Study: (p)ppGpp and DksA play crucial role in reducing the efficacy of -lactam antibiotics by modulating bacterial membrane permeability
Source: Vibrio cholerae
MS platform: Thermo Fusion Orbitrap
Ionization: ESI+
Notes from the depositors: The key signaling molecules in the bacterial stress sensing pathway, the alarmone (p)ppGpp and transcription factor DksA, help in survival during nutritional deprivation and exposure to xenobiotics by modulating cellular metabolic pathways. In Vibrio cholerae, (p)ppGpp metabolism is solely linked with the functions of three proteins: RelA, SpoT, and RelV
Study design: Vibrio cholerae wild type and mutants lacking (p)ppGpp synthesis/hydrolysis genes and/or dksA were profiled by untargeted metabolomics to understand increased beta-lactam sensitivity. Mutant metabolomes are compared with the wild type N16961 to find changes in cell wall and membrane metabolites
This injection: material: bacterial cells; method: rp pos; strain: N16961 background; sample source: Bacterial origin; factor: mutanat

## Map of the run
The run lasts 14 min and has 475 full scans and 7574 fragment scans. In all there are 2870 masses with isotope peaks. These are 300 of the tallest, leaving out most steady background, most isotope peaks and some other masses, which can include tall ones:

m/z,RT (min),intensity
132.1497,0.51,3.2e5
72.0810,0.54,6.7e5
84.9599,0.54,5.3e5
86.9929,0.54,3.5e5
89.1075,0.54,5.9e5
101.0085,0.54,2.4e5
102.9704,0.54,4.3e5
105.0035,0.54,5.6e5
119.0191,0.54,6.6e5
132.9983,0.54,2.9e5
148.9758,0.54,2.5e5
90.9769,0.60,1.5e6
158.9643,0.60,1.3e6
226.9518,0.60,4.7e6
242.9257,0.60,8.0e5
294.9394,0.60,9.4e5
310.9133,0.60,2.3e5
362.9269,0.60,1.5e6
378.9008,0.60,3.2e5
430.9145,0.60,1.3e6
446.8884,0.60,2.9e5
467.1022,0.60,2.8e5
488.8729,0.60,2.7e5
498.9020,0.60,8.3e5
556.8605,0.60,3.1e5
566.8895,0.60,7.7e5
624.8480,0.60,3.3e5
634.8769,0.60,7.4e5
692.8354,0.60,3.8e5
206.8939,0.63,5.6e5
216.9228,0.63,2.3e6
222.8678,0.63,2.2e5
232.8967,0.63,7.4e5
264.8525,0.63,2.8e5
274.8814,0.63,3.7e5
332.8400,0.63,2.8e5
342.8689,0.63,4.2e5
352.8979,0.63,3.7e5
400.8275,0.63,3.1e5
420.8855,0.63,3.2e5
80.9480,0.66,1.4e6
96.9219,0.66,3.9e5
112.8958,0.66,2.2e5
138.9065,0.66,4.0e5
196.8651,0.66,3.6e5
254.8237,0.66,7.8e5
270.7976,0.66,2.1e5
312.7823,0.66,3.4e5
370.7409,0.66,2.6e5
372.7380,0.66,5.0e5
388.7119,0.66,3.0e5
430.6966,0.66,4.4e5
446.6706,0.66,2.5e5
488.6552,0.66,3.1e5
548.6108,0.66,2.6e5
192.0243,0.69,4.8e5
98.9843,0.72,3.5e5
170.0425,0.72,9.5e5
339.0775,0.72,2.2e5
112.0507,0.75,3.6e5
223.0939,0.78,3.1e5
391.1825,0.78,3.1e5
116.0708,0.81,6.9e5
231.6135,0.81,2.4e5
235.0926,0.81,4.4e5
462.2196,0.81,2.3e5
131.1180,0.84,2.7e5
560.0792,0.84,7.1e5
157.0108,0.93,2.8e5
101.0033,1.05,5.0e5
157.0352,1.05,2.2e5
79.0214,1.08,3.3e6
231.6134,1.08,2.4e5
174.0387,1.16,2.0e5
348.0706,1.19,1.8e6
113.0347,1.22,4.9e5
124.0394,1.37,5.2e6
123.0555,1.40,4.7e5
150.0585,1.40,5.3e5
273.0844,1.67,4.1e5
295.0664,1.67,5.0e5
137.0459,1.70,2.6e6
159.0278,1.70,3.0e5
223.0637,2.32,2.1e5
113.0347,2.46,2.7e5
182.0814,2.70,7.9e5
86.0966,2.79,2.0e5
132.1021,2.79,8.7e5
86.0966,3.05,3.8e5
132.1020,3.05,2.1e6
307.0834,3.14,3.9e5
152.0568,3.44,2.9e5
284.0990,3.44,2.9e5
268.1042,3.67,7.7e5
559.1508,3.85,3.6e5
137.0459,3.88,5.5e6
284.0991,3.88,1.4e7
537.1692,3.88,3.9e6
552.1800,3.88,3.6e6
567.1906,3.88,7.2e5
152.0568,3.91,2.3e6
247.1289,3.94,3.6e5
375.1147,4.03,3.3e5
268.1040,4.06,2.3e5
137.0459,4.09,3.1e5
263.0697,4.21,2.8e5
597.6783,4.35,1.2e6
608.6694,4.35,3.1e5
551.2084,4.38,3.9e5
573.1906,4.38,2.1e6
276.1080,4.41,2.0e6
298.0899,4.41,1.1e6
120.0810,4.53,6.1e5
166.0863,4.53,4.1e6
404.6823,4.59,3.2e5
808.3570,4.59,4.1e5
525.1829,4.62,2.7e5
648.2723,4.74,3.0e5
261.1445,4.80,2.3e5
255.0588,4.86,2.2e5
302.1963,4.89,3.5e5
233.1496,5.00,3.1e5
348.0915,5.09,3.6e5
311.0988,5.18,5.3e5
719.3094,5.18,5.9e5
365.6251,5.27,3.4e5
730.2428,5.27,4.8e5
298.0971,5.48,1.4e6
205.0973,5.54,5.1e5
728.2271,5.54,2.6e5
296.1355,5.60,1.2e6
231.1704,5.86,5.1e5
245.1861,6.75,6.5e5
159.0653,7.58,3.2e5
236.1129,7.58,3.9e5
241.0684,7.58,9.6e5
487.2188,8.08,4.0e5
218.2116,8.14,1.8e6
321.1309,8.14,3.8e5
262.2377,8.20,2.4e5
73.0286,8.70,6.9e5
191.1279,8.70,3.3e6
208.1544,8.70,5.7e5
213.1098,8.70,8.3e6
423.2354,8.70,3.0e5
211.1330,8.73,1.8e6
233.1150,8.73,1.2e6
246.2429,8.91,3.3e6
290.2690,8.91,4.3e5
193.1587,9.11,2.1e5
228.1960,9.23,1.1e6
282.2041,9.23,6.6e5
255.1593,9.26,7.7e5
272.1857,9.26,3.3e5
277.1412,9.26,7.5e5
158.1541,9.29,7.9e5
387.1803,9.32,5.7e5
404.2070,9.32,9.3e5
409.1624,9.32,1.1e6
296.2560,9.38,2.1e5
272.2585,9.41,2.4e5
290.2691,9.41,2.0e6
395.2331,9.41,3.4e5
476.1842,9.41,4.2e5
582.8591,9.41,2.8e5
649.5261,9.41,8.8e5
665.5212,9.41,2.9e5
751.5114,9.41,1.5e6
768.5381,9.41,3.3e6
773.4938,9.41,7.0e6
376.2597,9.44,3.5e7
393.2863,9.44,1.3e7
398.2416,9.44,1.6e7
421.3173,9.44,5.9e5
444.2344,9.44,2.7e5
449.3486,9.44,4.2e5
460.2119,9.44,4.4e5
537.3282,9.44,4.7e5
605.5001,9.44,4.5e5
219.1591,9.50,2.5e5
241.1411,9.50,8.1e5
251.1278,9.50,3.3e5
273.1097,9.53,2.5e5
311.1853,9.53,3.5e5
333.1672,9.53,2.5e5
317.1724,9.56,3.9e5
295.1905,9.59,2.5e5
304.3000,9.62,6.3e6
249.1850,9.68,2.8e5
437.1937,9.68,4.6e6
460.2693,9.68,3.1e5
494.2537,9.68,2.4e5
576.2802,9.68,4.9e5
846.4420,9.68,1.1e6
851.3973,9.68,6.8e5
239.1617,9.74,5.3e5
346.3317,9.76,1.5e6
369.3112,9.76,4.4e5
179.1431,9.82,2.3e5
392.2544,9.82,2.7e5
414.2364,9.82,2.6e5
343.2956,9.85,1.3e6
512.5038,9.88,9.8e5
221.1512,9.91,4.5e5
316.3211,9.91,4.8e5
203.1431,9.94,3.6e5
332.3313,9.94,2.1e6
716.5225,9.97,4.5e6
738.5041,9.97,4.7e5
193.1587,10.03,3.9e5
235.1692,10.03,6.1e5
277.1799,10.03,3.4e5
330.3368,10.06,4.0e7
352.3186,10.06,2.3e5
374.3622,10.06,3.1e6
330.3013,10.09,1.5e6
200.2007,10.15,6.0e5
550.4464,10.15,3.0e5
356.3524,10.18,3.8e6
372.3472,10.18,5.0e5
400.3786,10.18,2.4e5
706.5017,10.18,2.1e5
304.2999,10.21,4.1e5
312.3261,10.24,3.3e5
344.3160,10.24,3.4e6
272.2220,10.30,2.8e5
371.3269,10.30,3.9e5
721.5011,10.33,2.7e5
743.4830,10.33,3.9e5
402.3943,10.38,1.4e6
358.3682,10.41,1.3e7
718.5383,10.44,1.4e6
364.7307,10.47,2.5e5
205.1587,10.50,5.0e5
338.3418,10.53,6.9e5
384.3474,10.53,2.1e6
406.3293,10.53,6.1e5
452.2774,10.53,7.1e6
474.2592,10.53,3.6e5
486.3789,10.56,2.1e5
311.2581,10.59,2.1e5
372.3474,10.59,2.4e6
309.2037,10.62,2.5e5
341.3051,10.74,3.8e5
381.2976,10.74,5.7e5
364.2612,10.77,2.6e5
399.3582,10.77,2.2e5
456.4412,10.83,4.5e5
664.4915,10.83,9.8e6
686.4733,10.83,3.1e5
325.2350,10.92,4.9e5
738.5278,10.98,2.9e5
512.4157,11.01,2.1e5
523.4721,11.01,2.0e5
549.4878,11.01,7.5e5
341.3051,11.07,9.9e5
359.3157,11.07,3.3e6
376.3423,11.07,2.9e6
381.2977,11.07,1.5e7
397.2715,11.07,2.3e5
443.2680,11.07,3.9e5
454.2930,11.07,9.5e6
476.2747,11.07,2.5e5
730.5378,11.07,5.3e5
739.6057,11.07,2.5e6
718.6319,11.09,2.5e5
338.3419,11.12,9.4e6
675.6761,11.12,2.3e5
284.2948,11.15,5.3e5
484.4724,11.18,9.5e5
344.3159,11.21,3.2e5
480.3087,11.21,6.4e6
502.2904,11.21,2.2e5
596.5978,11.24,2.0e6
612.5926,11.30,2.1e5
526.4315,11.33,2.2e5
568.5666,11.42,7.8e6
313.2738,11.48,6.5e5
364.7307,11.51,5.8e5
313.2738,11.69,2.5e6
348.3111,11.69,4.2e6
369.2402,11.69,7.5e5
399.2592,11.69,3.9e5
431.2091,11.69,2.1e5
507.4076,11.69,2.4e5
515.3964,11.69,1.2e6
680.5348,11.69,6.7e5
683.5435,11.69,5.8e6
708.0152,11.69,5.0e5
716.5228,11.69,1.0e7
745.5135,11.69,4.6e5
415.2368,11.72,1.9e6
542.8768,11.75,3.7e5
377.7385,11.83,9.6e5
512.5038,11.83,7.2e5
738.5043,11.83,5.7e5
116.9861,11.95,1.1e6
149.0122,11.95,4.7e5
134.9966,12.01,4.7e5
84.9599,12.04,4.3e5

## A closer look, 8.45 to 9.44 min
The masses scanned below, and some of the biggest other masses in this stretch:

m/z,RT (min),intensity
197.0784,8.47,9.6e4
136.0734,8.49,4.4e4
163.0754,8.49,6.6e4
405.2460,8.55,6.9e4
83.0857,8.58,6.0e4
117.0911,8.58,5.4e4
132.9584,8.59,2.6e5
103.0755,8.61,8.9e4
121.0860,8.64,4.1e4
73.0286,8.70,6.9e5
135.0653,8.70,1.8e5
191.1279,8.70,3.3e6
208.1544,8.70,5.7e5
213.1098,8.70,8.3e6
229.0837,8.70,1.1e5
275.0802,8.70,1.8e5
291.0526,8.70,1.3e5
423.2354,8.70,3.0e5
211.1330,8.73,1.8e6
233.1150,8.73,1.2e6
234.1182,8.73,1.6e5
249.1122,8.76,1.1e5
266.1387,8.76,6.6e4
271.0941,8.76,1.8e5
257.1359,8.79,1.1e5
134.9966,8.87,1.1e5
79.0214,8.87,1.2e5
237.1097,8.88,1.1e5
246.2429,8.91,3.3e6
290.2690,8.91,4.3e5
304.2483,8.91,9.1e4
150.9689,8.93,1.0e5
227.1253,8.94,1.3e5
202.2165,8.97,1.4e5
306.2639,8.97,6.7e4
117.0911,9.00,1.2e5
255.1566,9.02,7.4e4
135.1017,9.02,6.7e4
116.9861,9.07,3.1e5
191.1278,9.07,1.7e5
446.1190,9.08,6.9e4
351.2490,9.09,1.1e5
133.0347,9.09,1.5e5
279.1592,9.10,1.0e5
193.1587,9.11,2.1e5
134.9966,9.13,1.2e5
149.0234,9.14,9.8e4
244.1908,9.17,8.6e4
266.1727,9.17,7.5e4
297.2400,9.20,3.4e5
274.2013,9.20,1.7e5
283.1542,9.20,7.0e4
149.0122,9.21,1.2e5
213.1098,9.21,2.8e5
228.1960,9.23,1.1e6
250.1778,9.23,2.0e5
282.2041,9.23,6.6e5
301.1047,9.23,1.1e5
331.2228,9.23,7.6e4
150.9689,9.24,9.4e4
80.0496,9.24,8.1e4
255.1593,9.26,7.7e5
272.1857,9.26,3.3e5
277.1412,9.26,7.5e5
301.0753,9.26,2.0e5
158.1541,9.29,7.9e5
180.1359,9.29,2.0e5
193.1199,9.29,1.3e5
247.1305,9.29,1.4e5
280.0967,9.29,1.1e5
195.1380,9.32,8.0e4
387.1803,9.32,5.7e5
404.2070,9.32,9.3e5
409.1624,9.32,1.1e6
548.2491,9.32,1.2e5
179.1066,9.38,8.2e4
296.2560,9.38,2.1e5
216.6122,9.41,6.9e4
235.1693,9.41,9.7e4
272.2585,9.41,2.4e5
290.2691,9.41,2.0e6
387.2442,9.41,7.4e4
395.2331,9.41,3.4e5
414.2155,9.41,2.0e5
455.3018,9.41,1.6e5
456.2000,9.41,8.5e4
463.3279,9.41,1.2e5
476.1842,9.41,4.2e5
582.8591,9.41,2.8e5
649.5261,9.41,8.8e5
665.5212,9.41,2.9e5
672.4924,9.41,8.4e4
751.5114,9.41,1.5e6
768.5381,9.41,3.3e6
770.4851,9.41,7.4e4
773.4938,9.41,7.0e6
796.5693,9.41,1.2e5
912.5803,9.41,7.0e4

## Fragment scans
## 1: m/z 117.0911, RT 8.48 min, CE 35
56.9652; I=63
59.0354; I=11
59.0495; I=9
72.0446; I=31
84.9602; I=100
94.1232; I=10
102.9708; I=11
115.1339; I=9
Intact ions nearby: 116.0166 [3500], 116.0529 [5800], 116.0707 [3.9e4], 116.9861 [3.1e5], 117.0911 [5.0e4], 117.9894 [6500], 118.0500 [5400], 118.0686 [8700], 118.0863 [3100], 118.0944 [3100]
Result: Likely formula C6H12O2 ([M+H]+, ion C6H13O2+). Some main peaks are unassigned, so the spectrum may be mixed. The spectrum may be mixed.

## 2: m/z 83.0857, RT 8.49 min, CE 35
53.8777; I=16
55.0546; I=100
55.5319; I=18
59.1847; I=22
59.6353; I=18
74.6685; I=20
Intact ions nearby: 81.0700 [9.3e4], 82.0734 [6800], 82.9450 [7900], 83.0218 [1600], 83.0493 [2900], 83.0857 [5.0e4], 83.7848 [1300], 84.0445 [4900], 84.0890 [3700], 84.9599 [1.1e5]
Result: Ion formula C6H11+; adduct and structure open. This scan alone may not settle the call.
Peaks:
  55.0546 C4H7+ (loss of C2H4)

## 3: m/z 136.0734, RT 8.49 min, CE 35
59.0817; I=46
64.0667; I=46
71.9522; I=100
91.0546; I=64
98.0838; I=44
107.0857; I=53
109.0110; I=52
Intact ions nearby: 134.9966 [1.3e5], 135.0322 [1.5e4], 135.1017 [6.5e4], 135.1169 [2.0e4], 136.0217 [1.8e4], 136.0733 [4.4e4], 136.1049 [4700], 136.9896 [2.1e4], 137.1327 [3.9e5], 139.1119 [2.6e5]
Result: Ion formula C6H11NNaO+; adduct and structure open. Another ion of the same compound would help confirm this.

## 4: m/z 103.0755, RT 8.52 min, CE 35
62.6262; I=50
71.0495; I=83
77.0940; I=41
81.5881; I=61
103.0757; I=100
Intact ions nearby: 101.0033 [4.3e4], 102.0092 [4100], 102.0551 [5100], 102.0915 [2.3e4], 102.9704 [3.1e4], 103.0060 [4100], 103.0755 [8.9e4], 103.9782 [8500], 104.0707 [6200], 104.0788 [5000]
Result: Ion formula C5H11O2+; adduct and structure open. This scan alone may not settle the call.

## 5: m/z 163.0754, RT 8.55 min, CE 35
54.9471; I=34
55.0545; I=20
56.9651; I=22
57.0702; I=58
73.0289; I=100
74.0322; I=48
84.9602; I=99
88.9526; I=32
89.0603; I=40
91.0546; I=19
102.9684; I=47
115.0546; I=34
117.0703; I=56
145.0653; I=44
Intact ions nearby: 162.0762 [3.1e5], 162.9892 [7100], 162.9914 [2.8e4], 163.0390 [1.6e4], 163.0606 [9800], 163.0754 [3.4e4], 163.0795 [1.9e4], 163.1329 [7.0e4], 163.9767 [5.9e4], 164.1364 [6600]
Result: Likely formula C10H10O2 ([M+H]+, ion C10H11O2+). The spectrum may be mixed.

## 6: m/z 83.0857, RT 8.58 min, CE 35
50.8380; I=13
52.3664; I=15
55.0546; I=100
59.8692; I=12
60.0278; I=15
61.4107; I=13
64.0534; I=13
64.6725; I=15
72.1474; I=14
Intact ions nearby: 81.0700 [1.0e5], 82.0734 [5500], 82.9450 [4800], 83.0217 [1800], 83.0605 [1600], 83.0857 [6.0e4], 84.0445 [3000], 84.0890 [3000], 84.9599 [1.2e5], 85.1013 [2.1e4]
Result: Ion formula C6H11+; adduct and structure open. Some main peaks are unassigned, so the spectrum may be mixed.

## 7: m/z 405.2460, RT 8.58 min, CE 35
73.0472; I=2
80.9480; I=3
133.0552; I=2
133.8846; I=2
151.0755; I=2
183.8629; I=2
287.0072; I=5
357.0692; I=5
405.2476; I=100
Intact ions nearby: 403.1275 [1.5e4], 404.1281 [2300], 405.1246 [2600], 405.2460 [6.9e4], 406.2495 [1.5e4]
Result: Ion formula C18H38NaO8+; adduct and structure open. Another ion of the same compound would help confirm this.

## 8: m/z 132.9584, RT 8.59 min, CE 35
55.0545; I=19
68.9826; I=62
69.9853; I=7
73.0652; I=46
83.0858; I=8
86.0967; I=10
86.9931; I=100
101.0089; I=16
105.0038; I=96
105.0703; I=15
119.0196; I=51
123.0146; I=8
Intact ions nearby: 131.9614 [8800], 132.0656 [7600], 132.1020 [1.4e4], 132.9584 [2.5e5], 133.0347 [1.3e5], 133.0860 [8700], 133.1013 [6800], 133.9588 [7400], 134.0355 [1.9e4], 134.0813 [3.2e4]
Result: No annotation.

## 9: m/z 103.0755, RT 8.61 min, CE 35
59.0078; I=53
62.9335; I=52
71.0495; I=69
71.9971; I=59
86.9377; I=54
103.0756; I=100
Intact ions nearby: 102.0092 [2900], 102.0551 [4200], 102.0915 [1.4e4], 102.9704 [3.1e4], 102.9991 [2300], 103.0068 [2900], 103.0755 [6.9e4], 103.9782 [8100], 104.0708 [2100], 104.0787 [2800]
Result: Likely formula C5H10O2 ([M+H]+, ion C5H11O2+). Some main peaks are unassigned, so the spectrum may be mixed.

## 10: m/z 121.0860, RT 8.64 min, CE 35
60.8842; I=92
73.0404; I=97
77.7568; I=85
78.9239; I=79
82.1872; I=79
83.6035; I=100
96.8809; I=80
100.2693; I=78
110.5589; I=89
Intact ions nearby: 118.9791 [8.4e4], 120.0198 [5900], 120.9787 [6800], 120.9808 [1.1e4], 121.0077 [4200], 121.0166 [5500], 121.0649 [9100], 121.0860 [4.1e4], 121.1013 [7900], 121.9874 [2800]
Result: Likely formula C5H12O3 ([M+H]+, ion C5H13O3+). Some main peaks are unassigned, so the spectrum may be mixed. The spectrum may be mixed.

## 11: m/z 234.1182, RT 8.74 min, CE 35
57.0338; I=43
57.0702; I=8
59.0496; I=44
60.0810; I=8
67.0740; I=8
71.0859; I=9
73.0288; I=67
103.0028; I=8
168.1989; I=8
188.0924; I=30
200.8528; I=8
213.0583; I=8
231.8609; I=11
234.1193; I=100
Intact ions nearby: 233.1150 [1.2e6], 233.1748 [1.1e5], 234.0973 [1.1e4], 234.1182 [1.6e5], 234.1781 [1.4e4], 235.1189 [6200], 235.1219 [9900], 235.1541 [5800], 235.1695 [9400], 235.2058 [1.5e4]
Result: By mass alone: 73.0288 C3H5O2+, 71.0859 C5H11+, 59.0496 C3H7O+, 57.0338 C3H5O+.

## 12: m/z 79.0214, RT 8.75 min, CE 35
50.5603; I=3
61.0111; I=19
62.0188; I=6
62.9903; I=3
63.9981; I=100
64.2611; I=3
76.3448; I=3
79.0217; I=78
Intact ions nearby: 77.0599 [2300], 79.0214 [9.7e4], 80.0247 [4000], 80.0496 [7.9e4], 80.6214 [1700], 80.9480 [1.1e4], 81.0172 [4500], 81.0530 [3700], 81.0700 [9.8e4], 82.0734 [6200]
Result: Best structure, with high confidence: Dimethyl sulfoxide, C[S+](C)[O-] (C2H6OS, [M+H]+).
Peaks:
  79.0217 precursor
  61.0111 C2H5S+ (loss of H2O)
Candidates for C2H6OS [M+H]+, with the chance of each:
  Dimethyl sulfoxide, C[S+](C)[O-]: 0.90
  not listed: 0.10

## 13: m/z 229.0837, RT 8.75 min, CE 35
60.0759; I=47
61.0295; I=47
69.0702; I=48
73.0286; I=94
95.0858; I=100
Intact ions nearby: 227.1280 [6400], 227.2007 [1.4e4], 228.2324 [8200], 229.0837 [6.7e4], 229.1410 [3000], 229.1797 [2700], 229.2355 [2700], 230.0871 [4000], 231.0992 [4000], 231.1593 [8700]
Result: Likely formula C9H18O4 ([M+K]+, ion C9H18KO4+). Another ion of the same compound would help confirm this.
Peaks:
  95.0858 C7H11+
  73.0286 C3H5O2+ (loss of C6H13KO2)
  69.0702 C5H9+ (loss of C4H9KO4)
  61.0295 C2H5O2+ (loss of C7H13KO2)

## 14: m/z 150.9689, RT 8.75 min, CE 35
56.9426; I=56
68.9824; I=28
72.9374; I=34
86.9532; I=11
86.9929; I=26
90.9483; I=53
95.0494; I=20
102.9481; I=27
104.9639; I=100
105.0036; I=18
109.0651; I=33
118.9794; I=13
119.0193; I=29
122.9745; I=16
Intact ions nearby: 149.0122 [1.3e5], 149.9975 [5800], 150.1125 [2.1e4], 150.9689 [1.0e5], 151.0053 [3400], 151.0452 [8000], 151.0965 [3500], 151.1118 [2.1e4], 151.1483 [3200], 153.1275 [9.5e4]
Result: Reads as inorganic or metal-containing ion.

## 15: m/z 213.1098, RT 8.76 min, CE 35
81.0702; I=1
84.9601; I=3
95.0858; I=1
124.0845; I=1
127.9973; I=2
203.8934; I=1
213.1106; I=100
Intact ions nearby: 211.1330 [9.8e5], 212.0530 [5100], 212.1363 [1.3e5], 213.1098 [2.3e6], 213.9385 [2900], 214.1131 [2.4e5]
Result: Comes out with scan 13, and the two masses fit one molecule, C9H18O4, as [M+K]+ there and [M+Na]+ here. The ion is then C9H18NaO4+.

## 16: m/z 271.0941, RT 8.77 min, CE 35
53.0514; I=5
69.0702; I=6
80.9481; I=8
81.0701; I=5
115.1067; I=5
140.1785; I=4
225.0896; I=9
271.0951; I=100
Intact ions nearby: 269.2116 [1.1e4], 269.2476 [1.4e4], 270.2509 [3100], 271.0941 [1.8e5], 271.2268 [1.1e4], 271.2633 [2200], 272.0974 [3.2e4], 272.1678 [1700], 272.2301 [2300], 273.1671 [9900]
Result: Best ion formula, uncertain: C14H16NaO4+.

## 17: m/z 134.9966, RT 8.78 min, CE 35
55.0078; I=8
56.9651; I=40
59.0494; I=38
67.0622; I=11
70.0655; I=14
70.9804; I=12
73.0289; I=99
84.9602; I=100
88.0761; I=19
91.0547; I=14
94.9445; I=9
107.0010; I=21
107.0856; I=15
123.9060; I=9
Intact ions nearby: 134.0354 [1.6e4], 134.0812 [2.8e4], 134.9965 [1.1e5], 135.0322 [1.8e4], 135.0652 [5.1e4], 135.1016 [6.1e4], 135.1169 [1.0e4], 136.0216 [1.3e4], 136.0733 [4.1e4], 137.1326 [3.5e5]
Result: Reads as metal adduct ion. This scan alone may not settle the call. The spectrum may be mixed.

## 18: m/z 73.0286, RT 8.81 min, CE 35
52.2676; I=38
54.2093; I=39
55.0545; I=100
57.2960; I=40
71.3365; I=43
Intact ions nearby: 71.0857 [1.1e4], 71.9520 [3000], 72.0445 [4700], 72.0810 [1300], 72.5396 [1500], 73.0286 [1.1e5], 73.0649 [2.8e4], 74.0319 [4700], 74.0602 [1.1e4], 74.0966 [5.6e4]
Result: Ion formula C3H5O2+; adduct and structure open. Possibly formed in the source. Some main peaks are unassigned, so the spectrum may be mixed.

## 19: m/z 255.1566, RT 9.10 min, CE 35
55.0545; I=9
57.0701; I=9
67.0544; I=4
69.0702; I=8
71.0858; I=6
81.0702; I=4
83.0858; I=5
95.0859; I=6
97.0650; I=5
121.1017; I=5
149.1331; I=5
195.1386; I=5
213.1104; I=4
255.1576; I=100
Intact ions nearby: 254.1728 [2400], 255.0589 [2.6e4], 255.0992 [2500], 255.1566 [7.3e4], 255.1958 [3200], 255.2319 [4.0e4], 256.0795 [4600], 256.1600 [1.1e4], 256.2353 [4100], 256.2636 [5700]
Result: Likely formula C12H24O4 ([M+Na]+, ion C12H24NaO4+). This scan alone may not settle the call. The spectrum may be mixed.
Peaks:
  255.1576 precursor
  213.1104 C9H18NaO4+ (loss of C3H6)
  195.1386 C12H19O2+
  149.1331 C11H17+
  121.1017 C9H13+
  97.0650 C6H9O+
  95.0859 C7H11+
  83.0858 C6H11+ (loss of C6H13NaO4)
  81.0702 C6H9+
  71.0858 C5H11+ (loss of C7H13NaO4)
  69.0702 C5H9+ (loss of C7H15NaO4)
  67.0544 C5H7+
  57.0701 C4H9+ (loss of C8H15NaO4)
  55.0545 C4H7+

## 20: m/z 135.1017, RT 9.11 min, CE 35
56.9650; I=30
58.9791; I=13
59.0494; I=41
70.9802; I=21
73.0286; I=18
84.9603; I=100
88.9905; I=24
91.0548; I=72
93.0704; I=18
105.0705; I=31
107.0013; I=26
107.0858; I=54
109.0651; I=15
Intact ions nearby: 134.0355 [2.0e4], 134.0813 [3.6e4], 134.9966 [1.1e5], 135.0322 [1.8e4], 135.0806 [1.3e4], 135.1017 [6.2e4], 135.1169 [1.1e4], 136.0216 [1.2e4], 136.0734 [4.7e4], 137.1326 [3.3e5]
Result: Best ion formula, uncertain: C6H15O3+. Some main peaks are unassigned, so the spectrum may be mixed. The spectrum may be mixed.

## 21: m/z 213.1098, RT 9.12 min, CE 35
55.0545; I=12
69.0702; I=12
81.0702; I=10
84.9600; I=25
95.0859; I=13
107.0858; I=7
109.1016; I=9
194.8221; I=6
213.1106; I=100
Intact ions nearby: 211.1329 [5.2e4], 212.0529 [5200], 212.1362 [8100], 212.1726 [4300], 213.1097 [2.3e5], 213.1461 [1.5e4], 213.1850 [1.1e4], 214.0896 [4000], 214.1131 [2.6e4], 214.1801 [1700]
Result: Likely formula C9H18O4 ([M+Na]+, ion C9H18NaO4+). Another ion of the same compound would help confirm this.
Peaks:
  213.1106 precursor
  109.1016 C8H13+
  107.0858 C8H11+
  95.0859 C7H11+
  81.0702 C6H9+
  69.0702 C5H9+ (loss of C4H9NaO4)
  55.0545 C4H7+ (loss of C5H11NaO4)

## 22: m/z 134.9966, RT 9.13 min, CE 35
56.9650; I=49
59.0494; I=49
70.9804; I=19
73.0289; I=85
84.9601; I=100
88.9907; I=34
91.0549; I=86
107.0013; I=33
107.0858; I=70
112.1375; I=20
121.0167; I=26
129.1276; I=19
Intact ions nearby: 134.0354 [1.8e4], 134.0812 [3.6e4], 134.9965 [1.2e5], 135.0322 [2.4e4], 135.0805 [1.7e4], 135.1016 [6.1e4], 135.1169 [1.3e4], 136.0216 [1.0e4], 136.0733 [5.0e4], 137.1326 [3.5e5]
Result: Reads as metal adduct ion. This scan alone may not settle the call. The spectrum may be mixed.

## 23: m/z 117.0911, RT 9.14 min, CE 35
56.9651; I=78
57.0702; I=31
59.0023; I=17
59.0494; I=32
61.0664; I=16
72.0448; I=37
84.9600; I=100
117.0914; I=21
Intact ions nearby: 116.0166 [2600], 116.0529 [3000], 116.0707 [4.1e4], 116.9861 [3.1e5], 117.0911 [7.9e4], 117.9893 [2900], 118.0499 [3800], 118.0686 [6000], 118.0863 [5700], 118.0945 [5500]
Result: Best ion formula, uncertain: C6H13O2+. This scan alone may not settle the call. Some main peaks are unassigned, so the spectrum may be mixed. The spectrum may be mixed.

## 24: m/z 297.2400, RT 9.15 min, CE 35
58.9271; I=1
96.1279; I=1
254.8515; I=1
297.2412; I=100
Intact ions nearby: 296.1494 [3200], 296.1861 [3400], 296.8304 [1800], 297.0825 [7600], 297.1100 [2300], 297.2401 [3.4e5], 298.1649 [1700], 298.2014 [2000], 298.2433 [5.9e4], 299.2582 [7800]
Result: Ion formula C16H34NaO3+; adduct and structure open. Another ion of the same compound would help confirm this.

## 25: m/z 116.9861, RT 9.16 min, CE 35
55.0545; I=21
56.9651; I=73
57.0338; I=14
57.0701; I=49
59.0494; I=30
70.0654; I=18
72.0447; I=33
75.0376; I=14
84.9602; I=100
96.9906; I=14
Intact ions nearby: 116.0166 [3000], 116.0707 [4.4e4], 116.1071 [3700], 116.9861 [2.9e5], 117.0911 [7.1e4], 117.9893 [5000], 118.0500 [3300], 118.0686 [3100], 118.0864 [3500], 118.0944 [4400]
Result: Reads as inorganic or metal-containing ion. This scan alone may not settle the call.

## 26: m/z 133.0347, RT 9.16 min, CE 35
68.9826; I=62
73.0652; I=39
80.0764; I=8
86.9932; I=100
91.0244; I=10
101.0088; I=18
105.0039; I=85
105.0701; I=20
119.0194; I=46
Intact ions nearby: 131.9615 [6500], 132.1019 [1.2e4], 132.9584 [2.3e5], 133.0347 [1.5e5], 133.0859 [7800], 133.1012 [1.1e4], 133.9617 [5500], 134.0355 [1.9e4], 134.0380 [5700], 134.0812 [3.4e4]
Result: Likely magnesium adduct ion: MgC3H9O4+. The spectrum may be mixed.

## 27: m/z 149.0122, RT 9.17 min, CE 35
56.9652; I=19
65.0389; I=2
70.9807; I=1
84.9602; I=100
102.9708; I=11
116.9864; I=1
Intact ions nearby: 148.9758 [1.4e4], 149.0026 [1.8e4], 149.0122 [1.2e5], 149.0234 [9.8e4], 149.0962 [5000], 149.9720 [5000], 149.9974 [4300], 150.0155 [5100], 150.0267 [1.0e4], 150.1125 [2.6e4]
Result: Likely calcium adduct ion: CaC3H9O4+. The spectrum may be mixed.

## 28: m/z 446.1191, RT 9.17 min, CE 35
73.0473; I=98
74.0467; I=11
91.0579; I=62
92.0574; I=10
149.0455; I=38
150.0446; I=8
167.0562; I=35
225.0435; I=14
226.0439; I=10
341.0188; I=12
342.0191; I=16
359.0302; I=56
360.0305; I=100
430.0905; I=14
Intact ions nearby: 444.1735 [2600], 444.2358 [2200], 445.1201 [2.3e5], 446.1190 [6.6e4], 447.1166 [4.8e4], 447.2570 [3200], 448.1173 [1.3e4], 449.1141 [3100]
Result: Reads as siloxane background ion.

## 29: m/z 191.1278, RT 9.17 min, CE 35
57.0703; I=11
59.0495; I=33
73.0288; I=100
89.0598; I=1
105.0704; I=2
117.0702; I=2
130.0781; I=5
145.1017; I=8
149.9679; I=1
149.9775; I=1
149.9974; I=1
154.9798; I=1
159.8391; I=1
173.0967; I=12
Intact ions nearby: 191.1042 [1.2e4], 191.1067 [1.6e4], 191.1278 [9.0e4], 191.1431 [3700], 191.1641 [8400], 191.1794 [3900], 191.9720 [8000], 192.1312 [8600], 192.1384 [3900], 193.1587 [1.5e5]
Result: Likely formula C9H18O4 ([M+H]+, ion C9H19O4+).
Peaks:
  73.0288 C3H5O2+ (loss of C6H14O2)
  59.0495 C3H7O+ (loss of C6H12O3)
  57.0703 C4H9+ (loss of C5H10O4)
Candidates for C9H18O4 [M+H]+, with the chance of each:
  2-(2-butoxyethoxy)ethyl formate, CCCCOCCOCCOC=O: 0.25
  not listed: 0.75

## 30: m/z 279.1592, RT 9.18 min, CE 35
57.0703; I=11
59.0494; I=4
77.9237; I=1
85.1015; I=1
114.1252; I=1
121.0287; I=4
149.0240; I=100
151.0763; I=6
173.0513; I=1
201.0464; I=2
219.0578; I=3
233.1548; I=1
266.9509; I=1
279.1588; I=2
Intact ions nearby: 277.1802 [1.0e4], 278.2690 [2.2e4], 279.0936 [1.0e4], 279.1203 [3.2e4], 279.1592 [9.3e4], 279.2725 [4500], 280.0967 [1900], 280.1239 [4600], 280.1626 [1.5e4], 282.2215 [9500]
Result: Likely Dibutyl phthalate, CCCCOC(=O)c1ccccc1C(=O)OCCCC or a close isomer (C16H22O4, [M+H]+). Likely class: Benzene and substituted derivatives.
Peaks:
  279.1588 precursor
  151.0763 C9H11O2+ (loss of C7H12O2)
  149.0240 C8H5O3+ (loss of C8H18O)
  59.0494 C3H7O+
  57.0703 C4H9+

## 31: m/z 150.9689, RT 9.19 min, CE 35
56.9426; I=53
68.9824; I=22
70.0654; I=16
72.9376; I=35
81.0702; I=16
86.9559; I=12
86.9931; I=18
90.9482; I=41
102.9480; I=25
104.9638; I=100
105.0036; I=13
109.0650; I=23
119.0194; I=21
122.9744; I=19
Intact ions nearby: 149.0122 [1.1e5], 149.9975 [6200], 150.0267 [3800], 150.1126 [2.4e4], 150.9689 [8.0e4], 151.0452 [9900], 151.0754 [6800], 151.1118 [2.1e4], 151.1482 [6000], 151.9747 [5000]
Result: Reads as inorganic or metal-containing ion.

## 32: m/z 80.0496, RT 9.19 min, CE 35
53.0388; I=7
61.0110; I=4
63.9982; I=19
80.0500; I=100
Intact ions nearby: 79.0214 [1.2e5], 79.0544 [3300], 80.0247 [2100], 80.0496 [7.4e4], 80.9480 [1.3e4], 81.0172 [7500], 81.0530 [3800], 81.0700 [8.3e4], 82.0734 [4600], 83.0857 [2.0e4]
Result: Best ion formula, uncertain: C5H6N+.

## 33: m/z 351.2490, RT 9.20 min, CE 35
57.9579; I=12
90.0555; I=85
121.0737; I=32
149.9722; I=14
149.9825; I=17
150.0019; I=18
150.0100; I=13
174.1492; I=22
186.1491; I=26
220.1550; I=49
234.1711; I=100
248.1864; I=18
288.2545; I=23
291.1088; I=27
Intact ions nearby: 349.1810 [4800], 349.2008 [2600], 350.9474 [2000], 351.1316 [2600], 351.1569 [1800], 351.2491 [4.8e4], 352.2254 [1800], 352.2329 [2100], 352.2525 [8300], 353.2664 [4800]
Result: Best ion formula, uncertain: C16H35N2O6+. This scan alone may not settle the call.
Peaks:
  248.1864 C12H26NO4+ (loss of C4H9NO2)
  234.1711 C11H24NO4+ (loss of C5H11NO2)
  220.1550 C10H22NO4+ (loss of C6H13NO2)
  186.1491 C10H20NO2+ (loss of C6H15NO4)
  174.1492 C9H20NO2+ (loss of C7H15NO4)
  90.0555 C3H8NO2+

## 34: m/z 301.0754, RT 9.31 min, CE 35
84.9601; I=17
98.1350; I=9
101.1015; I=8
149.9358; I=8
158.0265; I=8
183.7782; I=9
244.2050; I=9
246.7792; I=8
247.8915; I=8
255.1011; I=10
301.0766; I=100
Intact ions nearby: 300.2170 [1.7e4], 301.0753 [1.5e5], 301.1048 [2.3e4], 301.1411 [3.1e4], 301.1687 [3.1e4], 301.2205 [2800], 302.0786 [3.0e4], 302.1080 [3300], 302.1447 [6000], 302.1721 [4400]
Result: Ion formula C18H15NaOP+; adduct and structure open. Another ion of the same compound would help confirm this.

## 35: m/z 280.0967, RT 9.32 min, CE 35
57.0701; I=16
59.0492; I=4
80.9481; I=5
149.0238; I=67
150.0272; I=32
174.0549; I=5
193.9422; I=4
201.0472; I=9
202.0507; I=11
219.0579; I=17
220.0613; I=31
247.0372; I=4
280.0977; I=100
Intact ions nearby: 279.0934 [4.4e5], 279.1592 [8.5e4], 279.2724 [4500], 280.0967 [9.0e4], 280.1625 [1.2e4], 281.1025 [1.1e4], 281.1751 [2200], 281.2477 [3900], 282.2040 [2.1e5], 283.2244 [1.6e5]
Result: Best ion formula, uncertain: C18H16OP+. What was isolated is the M+1 isotope of that ion.

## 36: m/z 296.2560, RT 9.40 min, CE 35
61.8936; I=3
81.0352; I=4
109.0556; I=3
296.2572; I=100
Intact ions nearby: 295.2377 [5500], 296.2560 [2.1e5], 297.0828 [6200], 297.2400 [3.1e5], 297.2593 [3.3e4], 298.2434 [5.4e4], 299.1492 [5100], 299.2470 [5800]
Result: Ion formula C16H35NNaO2+; adduct and structure open. Another ion of the same compound would help confirm this.

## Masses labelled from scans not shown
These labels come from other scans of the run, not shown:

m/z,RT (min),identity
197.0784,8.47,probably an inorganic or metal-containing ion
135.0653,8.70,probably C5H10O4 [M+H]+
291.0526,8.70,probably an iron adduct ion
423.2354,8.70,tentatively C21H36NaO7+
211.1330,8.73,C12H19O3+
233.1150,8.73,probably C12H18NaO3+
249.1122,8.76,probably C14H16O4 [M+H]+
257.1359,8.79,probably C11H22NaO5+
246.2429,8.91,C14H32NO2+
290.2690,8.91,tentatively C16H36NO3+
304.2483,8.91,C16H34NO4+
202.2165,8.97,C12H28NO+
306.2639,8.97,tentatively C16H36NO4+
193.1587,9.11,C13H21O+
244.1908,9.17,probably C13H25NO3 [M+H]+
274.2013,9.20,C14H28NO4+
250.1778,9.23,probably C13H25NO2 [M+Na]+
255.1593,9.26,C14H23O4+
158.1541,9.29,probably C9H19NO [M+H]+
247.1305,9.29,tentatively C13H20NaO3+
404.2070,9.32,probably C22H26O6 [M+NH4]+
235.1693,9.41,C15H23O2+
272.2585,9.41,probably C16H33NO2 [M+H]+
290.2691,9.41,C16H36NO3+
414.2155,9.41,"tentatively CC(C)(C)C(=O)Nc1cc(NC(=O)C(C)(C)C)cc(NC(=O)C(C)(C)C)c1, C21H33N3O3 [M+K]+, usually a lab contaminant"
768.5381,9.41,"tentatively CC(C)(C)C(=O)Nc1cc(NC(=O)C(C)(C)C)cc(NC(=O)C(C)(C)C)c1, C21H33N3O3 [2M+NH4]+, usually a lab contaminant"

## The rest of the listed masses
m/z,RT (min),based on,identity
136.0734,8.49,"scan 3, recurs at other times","probably C6H11NNaO+ (perhaps background, or a peak's tail)"
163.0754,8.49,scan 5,probably C10H10O2 [M+H]+ (the spectrum may be mixed)
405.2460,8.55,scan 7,probably C18H38NaO8+
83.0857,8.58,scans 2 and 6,probably C6H11+
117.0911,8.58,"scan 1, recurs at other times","probably C6H12O2 [M+H]+ (the spectrum may be mixed) (perhaps background, or a peak's tail)"
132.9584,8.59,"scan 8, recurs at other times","unlabelled (perhaps background, or a peak's tail)"
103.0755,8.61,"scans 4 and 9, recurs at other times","probably C5H10O2 [M+H]+ (the spectrum may be mixed) (perhaps background, or a peak's tail)"
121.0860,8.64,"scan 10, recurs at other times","probably C5H12O3 [M+H]+ (the spectrum may be mixed) (perhaps background, or a peak's tail)"
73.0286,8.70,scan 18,probably C3H5O2+ (the spectrum may be mixed)
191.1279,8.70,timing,probably [M+H]+ of the molecule that gives 229.0837 (C9H18O4)
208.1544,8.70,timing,probably [M+NH4]+ of the molecule that gives 229.0837 (C9H18O4)
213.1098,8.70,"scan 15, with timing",probably [M+Na]+ of the molecule that gives 229.0837 (C9H18O4)
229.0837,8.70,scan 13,probably C9H18O4 [M+K]+
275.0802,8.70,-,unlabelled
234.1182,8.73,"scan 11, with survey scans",probably an isotope peak of 233.1150
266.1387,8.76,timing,probably [M+NH4]+ of the molecule that gives 249.1122 (C14H16O4)
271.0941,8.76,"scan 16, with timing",probably [M+Na]+ of the molecule that gives 249.1122 (C14H16O4)
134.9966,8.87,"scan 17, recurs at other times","probably a metal adduct ion (perhaps background, or a peak's tail)"
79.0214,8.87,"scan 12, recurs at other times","Dimethyl sulfoxide, C2H6OS [M+H]+, usually a lab contaminant (perhaps background, or a peak's tail)"
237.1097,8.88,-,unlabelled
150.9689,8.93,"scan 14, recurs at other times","probably an inorganic or metal-containing ion (perhaps background, or a peak's tail)"
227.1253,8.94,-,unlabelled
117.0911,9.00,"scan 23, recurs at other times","tentatively C6H13O2+ (the spectrum may be mixed) (perhaps background, or a peak's tail)"
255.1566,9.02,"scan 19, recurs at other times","probably C12H24O4 [M+Na]+ (the spectrum may be mixed) (perhaps background, or a peak's tail)"
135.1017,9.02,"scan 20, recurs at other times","tentatively C6H15O3+ (the spectrum may be mixed) (perhaps background, or a peak's tail)"
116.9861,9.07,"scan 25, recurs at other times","probably an inorganic or metal-containing ion (perhaps background, or a peak's tail)"
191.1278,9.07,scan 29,probably C9H18O4 [M+H]+
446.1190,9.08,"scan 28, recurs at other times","probably a siloxane background ion (perhaps background, or a peak's tail)"
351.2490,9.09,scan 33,tentatively C16H35N2O6+
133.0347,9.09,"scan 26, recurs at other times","probably a magnesium adduct ion (perhaps background, or a peak's tail)"
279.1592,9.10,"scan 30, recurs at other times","likely Dibutyl phthalate or an isomer, C16H22O4 [M+H]+, usually a lab contaminant (perhaps background, or a peak's tail)"
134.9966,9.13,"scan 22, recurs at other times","probably a metal adduct ion (perhaps background, or a peak's tail)"
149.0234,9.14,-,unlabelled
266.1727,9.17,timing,probably [M+Na]+ of the molecule that gives 244.1908 (C13H25NO3)
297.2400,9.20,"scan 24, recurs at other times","probably C16H34NaO3+ (perhaps background, or a peak's tail)"
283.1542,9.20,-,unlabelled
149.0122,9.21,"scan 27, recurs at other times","probably a calcium adduct ion (perhaps background, or a peak's tail)"
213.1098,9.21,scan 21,probably C9H18O4 [M+Na]+
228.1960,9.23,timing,probably [M+H]+ of the molecule that gives 250.1778 (C13H25NO2)
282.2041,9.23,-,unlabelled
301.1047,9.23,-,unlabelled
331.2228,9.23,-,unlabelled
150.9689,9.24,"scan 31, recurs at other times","probably an inorganic or metal-containing ion (perhaps background, or a peak's tail)"
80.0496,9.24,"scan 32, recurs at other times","tentatively C5H6N+ (perhaps background, or a peak's tail)"
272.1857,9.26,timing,probably [M+NH4]+ of the molecule that gives 255.1593 (C14H22O4)
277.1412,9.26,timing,probably [M+Na]+ of the molecule that gives 255.1593 (C14H22O4)
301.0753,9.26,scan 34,probably C18H15NaOP+
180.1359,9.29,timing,probably [M+Na]+ of the molecule that gives 158.1541 (C9H19NO)
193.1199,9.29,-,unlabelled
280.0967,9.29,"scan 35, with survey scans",probably an isotope peak of 279.0935
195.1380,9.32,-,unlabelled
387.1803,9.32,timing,probably [M+H]+ of the molecule that gives 404.2070 (C22H26O6)
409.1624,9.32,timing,probably [M+Na]+ of the molecule that gives 404.2070 (C22H26O6)
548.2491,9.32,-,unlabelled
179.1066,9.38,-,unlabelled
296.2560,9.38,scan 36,probably C16H35NNaO2+
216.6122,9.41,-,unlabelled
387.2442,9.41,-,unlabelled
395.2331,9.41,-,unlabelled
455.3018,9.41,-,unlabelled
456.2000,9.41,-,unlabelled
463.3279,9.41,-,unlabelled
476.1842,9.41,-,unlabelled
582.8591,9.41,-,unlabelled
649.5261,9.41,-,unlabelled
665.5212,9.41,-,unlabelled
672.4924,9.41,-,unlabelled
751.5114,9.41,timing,"probably [2M+H]+ of the molecule that gives 414.2155 (C21H33N3O3), usually a lab contaminant"
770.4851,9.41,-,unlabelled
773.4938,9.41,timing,"probably [2M+Na]+ of the molecule that gives 414.2155 (C21H33N3O3), usually a lab contaminant"
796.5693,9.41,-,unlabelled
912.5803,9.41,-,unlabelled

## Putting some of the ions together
- At 8.70 min, 4 masses probably come from one molecule, C9H18O4: 229.0837 [M+K]+, 191.1279 [M+H]+, 213.1098 [M+Na]+ and 208.1544 [M+NH4]+.
- At 8.76 min, 3 masses probably come from one molecule, C14H16O4: 249.1122 [M+H]+, 271.0941 [M+Na]+ and 266.1387 [M+NH4]+.
- At 9.17 min, 2 masses probably come from one molecule, C13H25NO3: 244.1908 [M+H]+ and 266.1727 [M+Na]+.
- At 9.23 min, 2 masses probably come from one molecule, C13H25NO2: 250.1778 [M+Na]+ and 228.1960 [M+H]+.
- At 9.26 min, 3 masses probably come from one molecule, C14H22O4: 255.1593 [M+H]+, 277.1412 [M+Na]+ and 272.1857 [M+NH4]+.
- At 9.29 min, 2 masses probably come from one molecule, C9H19NO: 158.1541 [M+H]+ and 180.1359 [M+Na]+.
- At 9.32 min, 3 masses probably come from one molecule, C22H26O6: 404.2070 [M+NH4]+, 387.1803 [M+H]+ and 409.1624 [M+Na]+.
- At 9.41 min, 3 masses probably come from one molecule, tentatively CC(C)(C)C(=O)Nc1cc(NC(=O)C(C)(C)C)cc(NC(=O)C(C)(C)C)c1 (C21H33N3O3), usually a lab contaminant: 414.2155 [M+K]+, 751.5114 [2M+H]+ and 773.4938 [2M+Na]+.